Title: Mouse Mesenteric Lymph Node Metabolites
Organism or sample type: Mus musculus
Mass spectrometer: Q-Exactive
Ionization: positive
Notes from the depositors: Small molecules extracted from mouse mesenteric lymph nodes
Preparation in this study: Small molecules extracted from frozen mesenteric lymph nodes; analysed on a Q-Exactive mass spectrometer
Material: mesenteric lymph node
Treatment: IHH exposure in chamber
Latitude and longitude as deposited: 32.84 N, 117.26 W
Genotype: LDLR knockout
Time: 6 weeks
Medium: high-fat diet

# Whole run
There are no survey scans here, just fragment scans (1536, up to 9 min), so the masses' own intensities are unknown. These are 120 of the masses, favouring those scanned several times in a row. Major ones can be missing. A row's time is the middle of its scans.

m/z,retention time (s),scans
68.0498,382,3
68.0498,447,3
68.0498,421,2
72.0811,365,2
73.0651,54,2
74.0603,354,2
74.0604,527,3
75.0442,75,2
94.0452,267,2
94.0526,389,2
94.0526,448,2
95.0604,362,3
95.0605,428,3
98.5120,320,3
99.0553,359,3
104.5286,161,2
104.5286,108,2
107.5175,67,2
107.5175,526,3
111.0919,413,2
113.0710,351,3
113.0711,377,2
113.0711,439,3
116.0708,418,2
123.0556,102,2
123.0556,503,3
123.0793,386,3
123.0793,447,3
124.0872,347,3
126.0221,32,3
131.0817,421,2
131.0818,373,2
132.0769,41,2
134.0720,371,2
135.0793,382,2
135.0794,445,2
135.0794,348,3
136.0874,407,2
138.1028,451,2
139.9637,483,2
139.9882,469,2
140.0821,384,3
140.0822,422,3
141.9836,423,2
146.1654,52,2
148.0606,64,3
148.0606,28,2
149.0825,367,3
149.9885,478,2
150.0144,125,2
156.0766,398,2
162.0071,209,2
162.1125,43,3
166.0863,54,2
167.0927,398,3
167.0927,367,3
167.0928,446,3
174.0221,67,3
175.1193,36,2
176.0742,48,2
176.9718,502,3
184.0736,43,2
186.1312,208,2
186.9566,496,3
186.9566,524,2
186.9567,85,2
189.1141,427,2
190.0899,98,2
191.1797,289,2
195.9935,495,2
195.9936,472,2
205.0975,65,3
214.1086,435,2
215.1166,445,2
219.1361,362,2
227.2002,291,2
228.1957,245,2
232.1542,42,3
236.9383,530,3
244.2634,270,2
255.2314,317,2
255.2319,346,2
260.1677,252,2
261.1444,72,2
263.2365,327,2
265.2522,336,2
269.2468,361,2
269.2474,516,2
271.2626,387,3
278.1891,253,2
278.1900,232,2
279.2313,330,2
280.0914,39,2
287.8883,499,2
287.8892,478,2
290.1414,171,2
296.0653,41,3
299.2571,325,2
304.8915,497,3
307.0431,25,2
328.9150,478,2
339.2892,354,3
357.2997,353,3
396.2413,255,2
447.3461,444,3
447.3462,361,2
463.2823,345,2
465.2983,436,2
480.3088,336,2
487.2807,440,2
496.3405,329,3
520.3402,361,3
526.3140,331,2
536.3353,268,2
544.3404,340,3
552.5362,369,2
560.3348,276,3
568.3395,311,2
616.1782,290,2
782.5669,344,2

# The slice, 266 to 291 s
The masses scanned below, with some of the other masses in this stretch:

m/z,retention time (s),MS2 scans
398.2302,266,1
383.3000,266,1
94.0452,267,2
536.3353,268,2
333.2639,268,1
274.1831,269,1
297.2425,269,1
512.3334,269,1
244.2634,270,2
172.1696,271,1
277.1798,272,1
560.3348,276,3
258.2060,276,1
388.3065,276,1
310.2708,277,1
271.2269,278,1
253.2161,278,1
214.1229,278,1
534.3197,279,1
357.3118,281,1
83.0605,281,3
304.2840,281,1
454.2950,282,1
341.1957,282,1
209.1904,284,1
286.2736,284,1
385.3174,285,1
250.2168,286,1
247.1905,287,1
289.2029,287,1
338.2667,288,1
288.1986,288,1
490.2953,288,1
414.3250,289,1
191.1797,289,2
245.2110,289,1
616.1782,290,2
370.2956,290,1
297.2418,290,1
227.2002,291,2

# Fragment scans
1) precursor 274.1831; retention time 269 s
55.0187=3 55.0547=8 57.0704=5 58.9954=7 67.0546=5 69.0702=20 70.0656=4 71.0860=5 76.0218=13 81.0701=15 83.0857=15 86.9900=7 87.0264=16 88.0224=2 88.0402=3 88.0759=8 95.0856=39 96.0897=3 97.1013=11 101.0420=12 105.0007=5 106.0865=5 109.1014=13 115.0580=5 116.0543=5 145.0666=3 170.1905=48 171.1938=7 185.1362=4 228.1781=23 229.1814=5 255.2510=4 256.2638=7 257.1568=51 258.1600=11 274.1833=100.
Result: Tentatively 2-decyl-1,3-thiazolidine-4-carboxylic acid, CCCCCCCCCCC1NC(C(=O)O)CS1 or a related isomer (C14H27NO2S, [M+H]+). (p = 0.58). Class: Carboxylic acids and derivatives.
Peak formulas, by exact mass:
- 274.1833: C14H28NO2S+ (precursor)
- 257.1568: C14H25O2S+ (NH3 lost)
- 228.1781: C13H26NS+ (CH2O2 lost)
- 185.1362: C11H21S+ (C3H7NO2 lost)
- 170.1905: C11H24N+
- 115.0580: C6H11S+
- 109.1014: C8H13+
- 106.0865: C4H12NO2+
- 105.0007: C3H5O2S+
- 101.0420: C5H9S+
- 97.1013: C7H13+
- 95.0856: C7H11+
- 88.0759: C4H10NO+
- 88.0402: C3H6NO2+
- 88.0224: C3H6NS+
- 87.0264: C4H7S+
- 86.9900: C3H3OS+
- 83.0857: C6H11+
- 81.0701: C6H9+
- 76.0218: C2H6NS+
- 71.0860: C5H11+
- 70.0656: C4H8N+
- 69.0702: C5H9+
- 67.0546: C5H7+
- 58.9954: C2H3S+
- 57.0704: C4H9+
- 55.0547: C4H7+
- 55.0187: C3H3O+

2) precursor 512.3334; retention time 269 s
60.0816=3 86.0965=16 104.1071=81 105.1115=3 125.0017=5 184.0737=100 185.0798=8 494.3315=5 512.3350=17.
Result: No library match. Ranked ion formulas (unconfirmed): C24H51NO8P+ 0.32. Small ions: 104.1071 C5H14NO+, 86.0965 C5H12N+.

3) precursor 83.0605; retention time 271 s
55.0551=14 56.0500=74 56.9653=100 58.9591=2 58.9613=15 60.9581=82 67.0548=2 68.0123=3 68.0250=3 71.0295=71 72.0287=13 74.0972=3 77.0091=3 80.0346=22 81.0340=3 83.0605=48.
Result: Tentative composition C4H7N2+. This spectrum alone may not be enough to confirm it. Much of the strong signal is not assigned to this ion.

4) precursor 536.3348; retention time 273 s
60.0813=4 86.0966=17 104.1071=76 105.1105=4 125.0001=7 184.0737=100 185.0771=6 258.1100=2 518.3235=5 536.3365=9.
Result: Tentatively the lipid LPC 18:2;O (C26H50NO8P, [M+H]+). (p = 0.95).
Peak formulas, by exact mass:
- 536.3365: C26H51NO8P+ (precursor)
- 518.3235: C26H49NO7P+ (H2O lost)
- 184.0737: C5H15NO4P+
- 125.0001: C2H6O4P+
- 104.1071: C5H14NO+
- 86.0966: C5H12N+
- 60.0813: C3H10N+

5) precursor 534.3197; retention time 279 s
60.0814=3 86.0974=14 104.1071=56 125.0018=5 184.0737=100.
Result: Probably PC 18:2, C26H48NO8P, as [M+H]+. (p = 0.88).
Peak formulas, by exact mass:
- 184.0737: C5H15NO4P+
- 104.1071: C5H14NO+
- 86.0974: C5H12N+

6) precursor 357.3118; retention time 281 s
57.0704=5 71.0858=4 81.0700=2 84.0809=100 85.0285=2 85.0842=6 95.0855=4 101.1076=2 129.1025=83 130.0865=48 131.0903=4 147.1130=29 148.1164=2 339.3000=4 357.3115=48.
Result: C20H41N2O3+; most likely C20H40N2O3 as [M+H]+. No structure assigned. (p = 0.96). Class: Carboxylic acids and derivatives.
Possible structures for C20H40N2O3 [M+H]+ (probability):
- 13% N6-myristoyl lysine, CCCCCCCCCCCCCC(=O)NCCCCC(N)C(=O)O
- 13% Lys-C14:0, CCCCCCCCCCCCCC(=O)NC(CCCCN)C(=O)O
- 74% none of these
Peak formulas, by exact mass:
- 357.3115: C20H41N2O3+ (precursor)
- 147.1130: C6H15N2O2+
- 130.0865: C6H12NO2+
- 129.1025: C6H13N2O+
- 84.0809: C5H10N+
- 57.0704: C4H9+

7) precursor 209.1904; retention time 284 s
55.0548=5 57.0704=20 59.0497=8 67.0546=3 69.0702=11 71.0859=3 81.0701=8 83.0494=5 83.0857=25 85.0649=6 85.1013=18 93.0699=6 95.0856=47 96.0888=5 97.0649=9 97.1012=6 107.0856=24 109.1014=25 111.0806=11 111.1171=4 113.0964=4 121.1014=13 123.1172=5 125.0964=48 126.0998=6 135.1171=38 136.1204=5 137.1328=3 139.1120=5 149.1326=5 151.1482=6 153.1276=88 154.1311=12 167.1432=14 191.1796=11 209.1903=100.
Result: Composition C14H25O+; not identified further. (p = 1.00).
Peak formulas, by exact mass:
- 209.1903: C14H25O+ (precursor)
- 191.1796: C14H23+ (H2O lost)
- 167.1432: C11H19O+ (C3H6 lost)
- 153.1276: C10H17O+ (C4H8 lost)
- 151.1482: C11H19+ (C3H6O lost)
- 149.1326: C11H17+ (C3H8O lost)
- 139.1120: C9H15O+ (C5H10 lost)
- 135.1171: C10H15+ (C4H10O lost)
- 125.0964: C8H13O+ (C6H12 lost)
- 123.1172: C9H15+ (C5H10O lost)
- 121.1014: C9H13+ (C5H12O lost)
- 113.0964: C7H13O+ (C7H12 lost)
- 111.1171: C8H15+ (C6H10O lost)
- 111.0806: C7H11O+ (C7H14 lost)
- 109.1014: C8H13+
- 107.0856: C8H11+
- 97.1012: C7H13+
- 97.0649: C6H9O+
- 95.0856: C7H11+
- 93.0699: C7H9+
- 85.1013: C6H13+
- 85.0649: C5H9O+
- 83.0857: C6H11+
- 83.0494: C5H7O+
- 81.0701: C6H9+
- 69.0702: C5H9+
- 59.0497: C3H7O+
- 57.0704: C4H9+
- 55.0548: C4H7+

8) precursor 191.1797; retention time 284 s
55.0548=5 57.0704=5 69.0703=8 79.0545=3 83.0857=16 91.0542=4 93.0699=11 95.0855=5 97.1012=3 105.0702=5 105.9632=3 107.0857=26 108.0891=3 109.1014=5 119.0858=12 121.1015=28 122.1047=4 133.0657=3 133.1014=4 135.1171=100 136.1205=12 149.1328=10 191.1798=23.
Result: Composition C14H23+; not identified further. (p = 1.00).
Peak formulas, by exact mass:
- 191.1798: C14H23+ (precursor)
- 149.1328: C11H17+ (C3H6 lost)
- 135.1171: C10H15+ (C4H8 lost)
- 133.1014: C10H13+ (C4H10 lost)
- 121.1015: C9H13+ (C5H10 lost)
- 119.0858: C9H11+ (C5H12 lost)
- 109.1014: C8H13+ (C6H10 lost)
- 107.0857: C8H11+ (C6H12 lost)
- 105.0702: C8H9+ (C6H14 lost)
- 95.0855: C7H11+ (C7H12 lost)
- 93.0699: C7H9+ (C7H14 lost)
- 91.0542: C7H7+
- 83.0857: C6H11+
- 69.0703: C5H9+
- 57.0704: C4H9+
- 55.0548: C4H7+

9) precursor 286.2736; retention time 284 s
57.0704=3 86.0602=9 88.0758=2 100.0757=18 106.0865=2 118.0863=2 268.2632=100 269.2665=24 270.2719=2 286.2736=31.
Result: C17H36NO2+; most likely C17H35NO2 as [M+H]+. No structure assigned. (p = 0.88).
Peak formulas, by exact mass:
- 286.2736: C17H36NO2+ (precursor)
- 268.2632: C17H34NO+ (H2O lost)
- 100.0757: C5H10NO+
- 86.0602: C4H8NO+

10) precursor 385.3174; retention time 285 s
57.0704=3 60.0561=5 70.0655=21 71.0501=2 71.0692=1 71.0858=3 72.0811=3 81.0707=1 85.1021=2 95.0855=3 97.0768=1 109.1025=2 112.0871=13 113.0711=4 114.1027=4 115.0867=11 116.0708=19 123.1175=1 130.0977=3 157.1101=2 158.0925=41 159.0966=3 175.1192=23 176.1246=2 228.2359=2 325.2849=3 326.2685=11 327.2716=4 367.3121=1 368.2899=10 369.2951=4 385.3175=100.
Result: C14:0 N-Acyl Arginine, C20H40N4O3, [M+H]+, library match (level 2). SMILES C(CCCCCCCCCCC)CC(=O)NC(CCCN=C(N)N)C(=O)O Branching and double-bond position are not determined by this spectrum.
Peak formulas, by exact mass:
- 385.3175: C20H41N4O3+ (precursor)
- 368.2899: C20H38N3O3+ (NH3 lost)
- 326.2685: C19H36NO3+ (CH5N3 lost)
- 325.2849: C19H37N2O2+ (CH4N2O lost)
- 175.1192: C6H15N4O2+
- 158.0925: C6H12N3O2+
- 130.0977: C5H12N3O+
- 116.0708: C5H10NO2+
- 115.0867: C5H11N2O+
- 114.1027: C5H12N3+
- 113.0711: C5H9N2O+
- 112.0871: C5H10N3+
- 109.1025: C8H13+
- 97.0768: C5H9N2+
- 95.0855: C7H11+
- 85.1021: C6H13+
- 81.0707: C6H9+
- 72.0811: C4H10N+
- 71.0858: C5H11+
- 71.0501: C4H7O+
- 70.0655: C4H8N+
- 57.0704: C4H9+

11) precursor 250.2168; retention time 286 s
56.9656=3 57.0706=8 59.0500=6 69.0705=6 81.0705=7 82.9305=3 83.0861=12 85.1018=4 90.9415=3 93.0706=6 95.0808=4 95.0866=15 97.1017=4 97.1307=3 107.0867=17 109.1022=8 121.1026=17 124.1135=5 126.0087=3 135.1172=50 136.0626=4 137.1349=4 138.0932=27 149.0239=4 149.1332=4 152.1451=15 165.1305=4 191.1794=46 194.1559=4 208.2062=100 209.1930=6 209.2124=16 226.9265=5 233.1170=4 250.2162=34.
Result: Composition C16H28NO+; not identified further. (p = 0.99).
Peak formulas, by exact mass:
- 250.2162: C16H28NO+ (precursor)
- 208.2062: C14H26N+ (C2H2O lost)
- 191.1794: C14H23+ (C2H5NO lost)
- 149.1332: C11H17+
- 135.1172: C10H15+
- 109.1022: C8H13+
- 107.0867: C8H11+
- 95.0866: C7H11+
- 93.0706: C7H9+
- 83.0861: C6H11+
- 81.0705: C6H9+
- 69.0705: C5H9+
- 59.0500: C3H7O+
- 57.0706: C4H9+

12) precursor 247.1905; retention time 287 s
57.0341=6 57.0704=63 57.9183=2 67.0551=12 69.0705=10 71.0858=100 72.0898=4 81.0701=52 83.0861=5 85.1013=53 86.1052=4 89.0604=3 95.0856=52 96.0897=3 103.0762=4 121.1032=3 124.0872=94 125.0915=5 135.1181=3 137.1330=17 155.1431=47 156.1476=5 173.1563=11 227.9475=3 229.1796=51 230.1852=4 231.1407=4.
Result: Probably MG 10:0, C13H26O4, as [M+H]+. (p = 0.72).
Peak formulas, by exact mass:
- 229.1796: C13H25O3+ (H2O lost)
- 155.1431: C10H19O+ (C3H8O3 lost)
- 137.1330: C10H17+
- 103.0762: C5H11O2+
- 95.0856: C7H11+
- 85.1013: C6H13+
- 83.0861: C6H11+
- 81.0701: C6H9+
- 71.0858: C5H11+
- 69.0705: C5H9+
- 67.0551: C5H7+
- 57.0704: C4H9+
- 57.0341: C3H5O+

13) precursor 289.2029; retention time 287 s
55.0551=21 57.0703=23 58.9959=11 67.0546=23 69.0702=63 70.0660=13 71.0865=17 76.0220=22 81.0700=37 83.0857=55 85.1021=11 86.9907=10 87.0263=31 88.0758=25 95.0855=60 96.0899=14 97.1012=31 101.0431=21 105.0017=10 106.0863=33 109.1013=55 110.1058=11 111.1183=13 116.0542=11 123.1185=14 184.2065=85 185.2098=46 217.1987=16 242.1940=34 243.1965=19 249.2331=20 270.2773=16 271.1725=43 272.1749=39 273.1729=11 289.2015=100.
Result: C15H30NO2S+; most likely C15H29NO2S as [M+H]+. No structure assigned. (p = 0.86) Class: Carboxylic acids and derivatives. The selected precursor is its M+1 isotope peak.

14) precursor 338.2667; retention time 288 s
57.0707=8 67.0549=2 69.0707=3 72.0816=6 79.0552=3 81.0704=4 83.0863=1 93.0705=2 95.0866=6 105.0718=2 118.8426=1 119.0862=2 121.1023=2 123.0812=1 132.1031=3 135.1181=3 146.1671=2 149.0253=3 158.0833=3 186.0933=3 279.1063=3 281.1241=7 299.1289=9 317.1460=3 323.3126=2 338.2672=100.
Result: Composition C18H37NNaO3+; not identified further. This ion alone may not settle the call. (p = 0.97).
Peak formulas, by exact mass:
- 338.2672: C18H37NNaO3+ (precursor)
- 135.1181: C10H15+
- 132.1031: C6H14NO2+
- 123.0812: C8H11O+
- 121.1023: C9H13+
- 119.0862: C9H11+
- 95.0866: C7H11+
- 93.0705: C7H9+
- 83.0863: C6H11+
- 81.0704: C6H9+
- 79.0552: C6H7+
- 72.0816: C4H10N+
- 69.0707: C5H9+
- 67.0549: C5H7+
- 57.0707: C4H9+

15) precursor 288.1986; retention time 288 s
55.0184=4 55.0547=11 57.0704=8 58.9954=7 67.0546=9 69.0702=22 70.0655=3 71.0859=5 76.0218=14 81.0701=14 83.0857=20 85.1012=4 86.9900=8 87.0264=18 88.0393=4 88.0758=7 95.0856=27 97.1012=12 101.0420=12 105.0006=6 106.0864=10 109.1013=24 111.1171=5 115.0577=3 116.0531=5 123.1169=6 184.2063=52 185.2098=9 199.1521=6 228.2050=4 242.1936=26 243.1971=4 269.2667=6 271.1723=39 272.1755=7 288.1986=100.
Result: Tentatively 2-undecyl-1,3-thiazolidine-4-carboxylic Acid, CCCCCCCCCCCC1NC(C(=O)O)CS1 or a related isomer (C15H29NO2S, [M+H]+). (p = 0.57). Class: Carboxylic acids and derivatives.
Peak formulas, by exact mass:
- 288.1986: C15H30NO2S+ (precursor)
- 271.1723: C15H27O2S+ (NH3 lost)
- 242.1936: C14H28NS+ (CH2O2 lost)
- 199.1521: C12H23S+ (C3H7NO2 lost)
- 184.2063: C12H26N+
- 123.1169: C9H15+
- 116.0531: C5H10NS+
- 115.0577: C6H11S+
- 111.1171: C8H15+
- 109.1013: C8H13+
- 106.0864: C4H12NO2+
- 105.0006: C3H5O2S+
- 101.0420: C5H9S+
- 97.1012: C7H13+
- 95.0856: C7H11+
- 88.0758: C4H10NO+
- 88.0393: C3H6NO2+
- 87.0264: C4H7S+
- 86.9900: C3H3OS+
- 85.1012: C6H13+
- 83.0857: C6H11+
- 81.0701: C6H9+
- 76.0218: C2H6NS+
- 71.0859: C5H11+
- 70.0655: C4H8N+
- 69.0702: C5H9+
- 67.0546: C5H7+
- 58.9954: C2H3S+
- 57.0704: C4H9+
- 55.0547: C4H7+
- 55.0184: C3H3O+

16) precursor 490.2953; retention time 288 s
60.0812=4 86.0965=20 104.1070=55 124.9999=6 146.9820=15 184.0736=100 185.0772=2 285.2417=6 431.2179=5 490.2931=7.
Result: C24H45NO7P+; most likely C24H44NO7P as [M+H]+. No structure assigned. (p = 0.96). Class: Glycerophospholipids.
Peak formulas, by exact mass:
- 490.2931: C24H45NO7P+ (precursor)
- 431.2179: C21H36O7P+ (C3H9N lost)
- 285.2417: C17H33O3+
- 184.0736: C5H15NO4P+
- 124.9999: C2H6O4P+
- 104.1070: C5H14NO+
- 86.0965: C5H12N+

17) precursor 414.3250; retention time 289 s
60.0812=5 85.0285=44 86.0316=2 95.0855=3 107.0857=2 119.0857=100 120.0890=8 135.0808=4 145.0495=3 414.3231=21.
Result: Composition C23H44NO5+; not identified further. (p = 1.00).
Peak formulas, by exact mass:
- 414.3231: C23H44NO5+ (precursor)
- 135.0808: C9H11O+
- 119.0857: C9H11+
- 85.0285: C4H5O2+
- 60.0812: C3H10N+

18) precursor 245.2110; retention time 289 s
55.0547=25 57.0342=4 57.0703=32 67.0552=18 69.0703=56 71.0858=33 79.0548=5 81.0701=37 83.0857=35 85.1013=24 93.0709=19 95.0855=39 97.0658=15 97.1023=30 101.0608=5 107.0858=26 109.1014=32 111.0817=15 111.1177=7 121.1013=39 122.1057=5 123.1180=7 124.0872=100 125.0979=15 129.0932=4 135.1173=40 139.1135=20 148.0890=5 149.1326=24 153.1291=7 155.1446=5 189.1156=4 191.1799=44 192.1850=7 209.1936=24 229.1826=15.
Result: Level 3: related to FA 14:1, with +H2O (+18.0106 Da). (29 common, 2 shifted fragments) That gives C14H29O3+. Reads as water added: a hydrated form, or a less dehydrated ion of the same compound. Treat the relationship as a lead only.
Peak formulas, by exact mass:
- 191.1799: C14H23+ (3 H2O lost)
- 149.1326: C11H17+
- 123.1180: C9H15+
- 121.1013: C9H13+
- 111.1177: C8H15+
- 111.0817: C7H11O+
- 109.1014: C8H13+
- 107.0858: C8H11+
- 101.0608: C5H9O2+
- 97.1023: C7H13+
- 97.0658: C6H9O+
- 95.0855: C7H11+
- 93.0709: C7H9+
- 85.1013: C6H13+
- 83.0857: C6H11+
- 81.0701: C6H9+
- 79.0548: C6H7+
- 71.0858: C5H11+
- 69.0703: C5H9+
- 67.0552: C5H7+
- 57.0703: C4H9+
- 55.0547: C4H7+

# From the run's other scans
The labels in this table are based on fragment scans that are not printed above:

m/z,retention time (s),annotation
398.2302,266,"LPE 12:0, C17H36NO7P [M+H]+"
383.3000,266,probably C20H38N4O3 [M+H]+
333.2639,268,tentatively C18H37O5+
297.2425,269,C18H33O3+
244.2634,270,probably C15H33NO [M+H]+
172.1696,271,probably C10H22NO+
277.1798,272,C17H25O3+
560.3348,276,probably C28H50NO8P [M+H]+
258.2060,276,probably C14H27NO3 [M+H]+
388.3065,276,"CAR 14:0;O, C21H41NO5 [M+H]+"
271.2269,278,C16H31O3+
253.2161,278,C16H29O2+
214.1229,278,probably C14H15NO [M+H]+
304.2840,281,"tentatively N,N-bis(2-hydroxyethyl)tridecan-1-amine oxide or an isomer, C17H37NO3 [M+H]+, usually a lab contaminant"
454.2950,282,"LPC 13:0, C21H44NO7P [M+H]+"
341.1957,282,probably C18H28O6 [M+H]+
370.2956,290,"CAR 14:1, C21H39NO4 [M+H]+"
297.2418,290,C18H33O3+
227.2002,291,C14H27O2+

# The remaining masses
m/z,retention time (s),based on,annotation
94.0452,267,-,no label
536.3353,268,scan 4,"tentatively LPC 18:2;O, C26H50NO8P [M+H]+"
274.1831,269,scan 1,"tentatively 2-decyl-1,3-thiazolidine-4-carboxylic acid or an isomer, C14H27NO2S [M+H]+"
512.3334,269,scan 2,no label
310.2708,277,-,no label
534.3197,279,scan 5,"likely PC 18:2, C26H48NO8P [M+H]+"
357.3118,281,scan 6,probably C20H40N2O3 [M+H]+
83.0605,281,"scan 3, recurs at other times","tentatively C4H7N2+ (the spectrum may be mixed) (perhaps background, or a peak's tail)"
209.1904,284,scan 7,C14H25O+
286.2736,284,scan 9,probably C17H35NO2 [M+H]+
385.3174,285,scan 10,"putatively C14:0 N-Acyl Arginine or an isomer, C20H40N4O3 [M+H]+"
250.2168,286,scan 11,C16H28NO+
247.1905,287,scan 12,"likely MG 10:0, C13H26O4 [M+H]+"
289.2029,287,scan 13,perhaps an isotope peak of C15H30NO2S+
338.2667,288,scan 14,probably C18H37NNaO3+
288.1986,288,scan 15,"tentatively 2-undecyl-1,3-thiazolidine-4-carboxylic Acid or an isomer, C15H29NO2S [M+H]+"
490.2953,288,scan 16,probably C24H44NO7P [M+H]+
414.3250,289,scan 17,C23H44NO5+
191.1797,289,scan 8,C14H23+
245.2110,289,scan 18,C14H29O3+
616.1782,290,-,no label